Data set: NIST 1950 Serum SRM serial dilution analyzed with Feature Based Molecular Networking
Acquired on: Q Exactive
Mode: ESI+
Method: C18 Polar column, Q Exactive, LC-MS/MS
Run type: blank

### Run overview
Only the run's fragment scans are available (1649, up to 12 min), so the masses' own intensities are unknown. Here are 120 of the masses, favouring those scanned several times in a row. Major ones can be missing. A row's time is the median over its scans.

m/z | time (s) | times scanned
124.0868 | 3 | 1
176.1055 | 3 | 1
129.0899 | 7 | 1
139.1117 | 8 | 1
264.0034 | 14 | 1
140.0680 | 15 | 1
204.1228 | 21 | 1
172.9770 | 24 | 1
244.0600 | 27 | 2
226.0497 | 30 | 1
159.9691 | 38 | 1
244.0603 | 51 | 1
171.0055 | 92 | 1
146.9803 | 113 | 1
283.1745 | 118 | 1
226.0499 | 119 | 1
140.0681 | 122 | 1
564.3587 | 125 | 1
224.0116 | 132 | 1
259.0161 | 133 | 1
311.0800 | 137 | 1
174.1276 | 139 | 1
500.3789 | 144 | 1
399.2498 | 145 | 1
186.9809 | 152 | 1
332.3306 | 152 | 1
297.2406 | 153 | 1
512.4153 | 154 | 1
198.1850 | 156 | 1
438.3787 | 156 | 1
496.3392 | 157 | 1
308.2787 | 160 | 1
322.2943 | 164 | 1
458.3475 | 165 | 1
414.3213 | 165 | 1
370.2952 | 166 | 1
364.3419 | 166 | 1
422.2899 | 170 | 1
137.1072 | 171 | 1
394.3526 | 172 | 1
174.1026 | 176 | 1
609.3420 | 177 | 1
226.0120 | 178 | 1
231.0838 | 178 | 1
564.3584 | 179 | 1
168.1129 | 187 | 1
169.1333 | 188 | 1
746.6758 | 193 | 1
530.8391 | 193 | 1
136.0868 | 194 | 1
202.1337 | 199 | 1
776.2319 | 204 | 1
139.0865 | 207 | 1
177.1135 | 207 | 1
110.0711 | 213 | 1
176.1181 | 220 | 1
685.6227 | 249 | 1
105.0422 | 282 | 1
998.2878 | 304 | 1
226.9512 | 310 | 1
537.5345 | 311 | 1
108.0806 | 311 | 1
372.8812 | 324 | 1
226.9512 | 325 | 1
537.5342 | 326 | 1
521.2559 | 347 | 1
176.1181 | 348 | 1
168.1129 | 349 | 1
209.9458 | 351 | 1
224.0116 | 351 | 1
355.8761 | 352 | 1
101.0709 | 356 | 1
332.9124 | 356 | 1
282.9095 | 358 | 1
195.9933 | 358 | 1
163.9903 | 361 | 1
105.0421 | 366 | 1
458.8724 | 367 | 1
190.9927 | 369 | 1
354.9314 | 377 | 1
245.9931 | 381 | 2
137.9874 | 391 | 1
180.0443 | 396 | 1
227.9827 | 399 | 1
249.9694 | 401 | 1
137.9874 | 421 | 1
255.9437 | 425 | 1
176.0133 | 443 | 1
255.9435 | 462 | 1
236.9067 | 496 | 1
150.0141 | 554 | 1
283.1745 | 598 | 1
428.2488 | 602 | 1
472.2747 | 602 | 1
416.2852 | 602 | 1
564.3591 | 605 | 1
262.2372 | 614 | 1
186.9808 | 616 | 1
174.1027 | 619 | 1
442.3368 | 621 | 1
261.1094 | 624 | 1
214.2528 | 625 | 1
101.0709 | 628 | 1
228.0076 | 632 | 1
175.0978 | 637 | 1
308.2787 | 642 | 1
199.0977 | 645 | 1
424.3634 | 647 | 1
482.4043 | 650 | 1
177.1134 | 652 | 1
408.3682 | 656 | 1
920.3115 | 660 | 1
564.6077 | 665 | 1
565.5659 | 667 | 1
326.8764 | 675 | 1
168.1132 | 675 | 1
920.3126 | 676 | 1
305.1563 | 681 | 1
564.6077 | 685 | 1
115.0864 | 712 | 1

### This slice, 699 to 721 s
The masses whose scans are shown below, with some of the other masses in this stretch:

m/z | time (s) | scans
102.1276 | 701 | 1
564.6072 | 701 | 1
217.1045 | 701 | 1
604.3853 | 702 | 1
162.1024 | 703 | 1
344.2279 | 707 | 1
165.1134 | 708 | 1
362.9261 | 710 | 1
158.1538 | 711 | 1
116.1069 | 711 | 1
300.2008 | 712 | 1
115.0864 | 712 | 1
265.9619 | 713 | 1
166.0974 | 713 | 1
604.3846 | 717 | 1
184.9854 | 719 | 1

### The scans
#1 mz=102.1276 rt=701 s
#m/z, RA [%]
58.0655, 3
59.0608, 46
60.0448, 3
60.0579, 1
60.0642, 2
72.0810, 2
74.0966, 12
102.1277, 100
Likely formula C6H15N ([M+H]+, ion C6H16N+).

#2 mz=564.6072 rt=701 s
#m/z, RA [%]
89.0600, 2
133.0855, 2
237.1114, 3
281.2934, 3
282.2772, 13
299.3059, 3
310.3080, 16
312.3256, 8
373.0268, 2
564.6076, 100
No annotation.

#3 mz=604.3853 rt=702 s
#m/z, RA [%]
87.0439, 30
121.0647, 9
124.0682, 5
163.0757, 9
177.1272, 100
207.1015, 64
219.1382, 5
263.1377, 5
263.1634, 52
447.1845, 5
Cc1cc(CCC(=O)OCCOCCOCCOC(=O)CCc2cc(C)c(O)c(C(C)(C)C)c2)cc(C(C)(C)C)c1O or a close isomer (C34H50O8, [M+NH4]+). Confidence 0.92. Class: Benzene and substituted derivatives.
Peak formulas, by exact mass: 263.1634: C16H23O3+ | 219.1382: C14H19O2+ | 207.1015: C12H15O3+ | 177.1272: C12H17O+ | 163.0757: C10H11O2+ | 121.0647: C8H9O+ | 87.0439: C4H7O2+
Chance of each structure for C34H50O8 [M+NH4]+: Cc1cc(CCC(=O)OCCOCCOCCOC(=O)CCc2cc(C)c(O)c(C(C)(C)C)c2)cc(C(C)(C)C)c1O, p=0.42 | something else, p=0.58

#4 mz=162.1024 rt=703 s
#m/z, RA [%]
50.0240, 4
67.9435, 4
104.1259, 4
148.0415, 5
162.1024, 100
Best ion formula, uncertain: C9H12N3+.

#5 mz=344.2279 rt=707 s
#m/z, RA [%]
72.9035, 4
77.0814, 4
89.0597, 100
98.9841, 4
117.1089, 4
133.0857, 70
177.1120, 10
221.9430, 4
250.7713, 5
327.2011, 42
heptaethylene glycol, OCCOCCOCCOCCOCCOCCOCCO or a close isomer (C14H30O8, [M+NH4]+). Confidence 0.96.
Peak formulas, by exact mass: 327.2011: C14H31O8+ (loss of NH3) | 177.1120: C8H17O4+ | 133.0857: C6H13O3+ | 89.0597: C4H9O2+
Chance of each structure for C14H30O8 [M+NH4]+: heptaethylene glycol, OCCOCCOCCOCCOCCOCCOCCO, p=0.47 | something else, p=0.53

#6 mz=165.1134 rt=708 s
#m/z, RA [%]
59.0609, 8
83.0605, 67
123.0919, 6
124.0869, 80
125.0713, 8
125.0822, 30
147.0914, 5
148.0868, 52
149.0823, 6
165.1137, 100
Composition C8H13N4+; not identified further. Confidence 1.00.
Peak formulas, by exact mass: 165.1137: C8H13N4+ precursor | 149.0823: C7H9N4+ (loss of CH4) | 148.0868: C8H10N3+ (loss of NH3) | 125.0822: C5H9N4+ (loss of C3H4) | 124.0869: C6H10N3+ (loss of C2H3N) | 123.0919: C7H11N2+ (loss of CH2N2) | 83.0605: C4H7N2+ (loss of C4H6N2) | 59.0609: C2H7N2+ (loss of C6H6N2)

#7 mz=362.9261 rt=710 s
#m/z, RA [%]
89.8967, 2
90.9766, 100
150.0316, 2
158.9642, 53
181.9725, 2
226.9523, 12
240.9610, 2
Reads as salt cluster ion. Confidence 0.94.

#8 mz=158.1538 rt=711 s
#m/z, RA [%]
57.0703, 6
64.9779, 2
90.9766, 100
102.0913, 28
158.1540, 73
Best ion formula, uncertain: C9H20NO+. The call may need more than this one scan.

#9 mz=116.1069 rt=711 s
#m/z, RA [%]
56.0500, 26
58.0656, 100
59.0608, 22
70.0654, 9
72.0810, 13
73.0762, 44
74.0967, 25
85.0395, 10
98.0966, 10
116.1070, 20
Composition C6H14NO+; not identified further. Confidence 1.00.
Peak formulas, by exact mass: 116.1070: C6H14NO+ precursor | 98.0966: C6H12N+ (loss of H2O) | 74.0967: C4H12N+ (loss of C2H2O) | 72.0810: C4H10N+ (loss of C2H4O) | 70.0654: C4H8N+ (loss of C2H6O) | 58.0656: C3H8N+ (loss of C3H6O) | 56.0500: C3H6N+ (loss of C3H8O)

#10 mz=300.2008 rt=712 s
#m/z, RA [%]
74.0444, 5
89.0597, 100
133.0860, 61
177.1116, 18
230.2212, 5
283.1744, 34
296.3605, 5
Hexaethylene glycol, OCCOCCOCCOCCOCCOCCO or a close isomer (C12H26O7, [M+NH4]+). Confidence 0.93. Class: Organooxygen compounds.
Peak formulas, by exact mass: 283.1744: C12H27O7+ (loss of NH3) | 133.0860: C6H13O3+ | 89.0597: C4H9O2+
Chance of each structure for C12H26O7 [M+NH4]+: Hexaethylene glycol, OCCOCCOCCOCCOCCOCCO, p=0.47 | something else, p=0.53

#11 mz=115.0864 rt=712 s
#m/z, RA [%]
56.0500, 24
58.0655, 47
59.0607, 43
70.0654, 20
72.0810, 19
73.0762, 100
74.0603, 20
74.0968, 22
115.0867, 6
Likely formula C5H10N2O ([M+H]+, ion C5H11N2O+). Confidence 0.94.
Peak formulas, by exact mass: 115.0867: C5H11N2O+ precursor | 74.0603: C3H8NO+ (loss of C2H3N) | 73.0762: C3H9N2+ (loss of C2H2O) | 72.0810: C4H10N+ (loss of HNCO) | 70.0654: C4H8N+ (loss of CH3NO) | 59.0607: C2H7N2+ (loss of C3H4O) | 58.0655: C3H8N+ (loss of C2H3NO) | 56.0500: C3H6N+ (loss of C2H5NO)

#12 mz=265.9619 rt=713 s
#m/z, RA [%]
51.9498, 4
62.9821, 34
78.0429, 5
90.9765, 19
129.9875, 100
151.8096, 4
Reads as inorganic or metal-containing ion. Confidence 0.80.

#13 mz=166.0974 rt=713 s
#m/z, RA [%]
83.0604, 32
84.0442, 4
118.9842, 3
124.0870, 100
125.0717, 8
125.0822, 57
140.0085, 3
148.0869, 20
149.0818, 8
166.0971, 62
Likely formula C8H11N3O ([M+H]+, ion C8H12N3O+). Confidence 0.88.
Peak formulas, by exact mass: 166.0971: C8H12N3O+ precursor | 148.0869: C8H10N3+ (loss of H2O) | 125.0717: C6H9N2O+ (loss of C2H3N) | 124.0870: C6H10N3+ (loss of C2H2O) | 84.0442: C4H6NO+ (loss of C4H6N2) | 83.0604: C4H7N2+ (loss of C4H5NO)
Chance of each structure for C8H11N3O [M+H]+: N-(2,5-dimethylpyrimidin-4-yl)acetamide, CC(=O)Nc1nc(C)ncc1C (in silico), p=0.09 | CC(=O)Nc1cnc(C)nc1C (in silico), p=0.04 | CC(=O)Nc1nc(C)cnc1C (in silico), p=0.04 | something else, p=0.83

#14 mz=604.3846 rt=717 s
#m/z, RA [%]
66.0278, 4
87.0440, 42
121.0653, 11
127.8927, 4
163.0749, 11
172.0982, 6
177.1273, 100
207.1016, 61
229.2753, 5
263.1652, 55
Cc1cc(CCC(=O)OCCOCCOCCOC(=O)CCc2cc(C)c(O)c(C(C)(C)C)c2)cc(C(C)(C)C)c1O or a close isomer (C34H50O8, [M+NH4]+). Confidence 0.93. Class: Benzene and substituted derivatives.
Peak formulas, by exact mass: 263.1652: C16H23O3+ | 207.1016: C12H15O3+ | 177.1273: C12H17O+ | 163.0749: C10H11O2+ | 121.0653: C8H9O+ | 87.0440: C4H7O2+
Chance of each structure for C34H50O8 [M+NH4]+: Cc1cc(CCC(=O)OCCOCCOCCOC(=O)CCc2cc(C)c(O)c(C(C)(C)C)c2)cc(C(C)(C)C)c1O, p=0.42 | something else, p=0.58

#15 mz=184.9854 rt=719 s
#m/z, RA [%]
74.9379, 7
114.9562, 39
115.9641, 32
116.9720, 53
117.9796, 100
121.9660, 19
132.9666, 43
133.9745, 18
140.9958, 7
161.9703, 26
Reads as inorganic or metal-containing ion. Confidence 0.80.

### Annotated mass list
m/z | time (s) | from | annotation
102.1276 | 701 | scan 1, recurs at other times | probably C6H15N [M+H]+ (perhaps background, or a peak's tail)
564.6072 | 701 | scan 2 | no label
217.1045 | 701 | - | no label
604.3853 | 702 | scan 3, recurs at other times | Cc1cc(CCC(=O)OCCOCCOCCOC(=O)CCc2cc(C)c(O)c(C(C)(C)C)c2)cc(C(C)(C)C)c1O or an isomer, C34H50O8 [M+NH4]+, usually a lab contaminant (perhaps background, or a peak's tail)
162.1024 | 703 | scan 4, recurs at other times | tentatively C9H12N3+ (perhaps background, or a peak's tail)
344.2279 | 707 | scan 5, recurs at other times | heptaethylene glycol or an isomer, C14H30O8 [M+NH4]+, usually a lab contaminant (perhaps background, or a peak's tail)
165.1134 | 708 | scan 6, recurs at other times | C8H13N4+ (perhaps background, or a peak's tail)
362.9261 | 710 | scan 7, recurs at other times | probably a salt cluster ion (perhaps background, or a peak's tail)
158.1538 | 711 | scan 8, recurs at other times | tentatively C9H20NO+ (perhaps background, or a peak's tail)
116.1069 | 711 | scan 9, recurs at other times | C6H14NO+ (perhaps background, or a peak's tail)
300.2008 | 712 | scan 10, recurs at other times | Hexaethylene glycol or an isomer, C12H26O7 [M+NH4]+, usually a lab contaminant (perhaps background, or a peak's tail)
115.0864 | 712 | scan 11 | probably C5H10N2O [M+H]+
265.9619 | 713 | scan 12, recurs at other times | probably an inorganic or metal-containing ion (perhaps background, or a peak's tail)
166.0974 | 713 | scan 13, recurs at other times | probably C8H11N3O [M+H]+ (perhaps background, or a peak's tail)
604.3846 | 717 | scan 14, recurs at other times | Cc1cc(CCC(=O)OCCOCCOCCOC(=O)CCc2cc(C)c(O)c(C(C)(C)C)c2)cc(C(C)(C)C)c1O or an isomer, C34H50O8 [M+NH4]+, usually a lab contaminant (perhaps background, or a peak's tail)
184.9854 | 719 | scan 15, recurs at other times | probably an inorganic or metal-containing ion (perhaps background, or a peak's tail)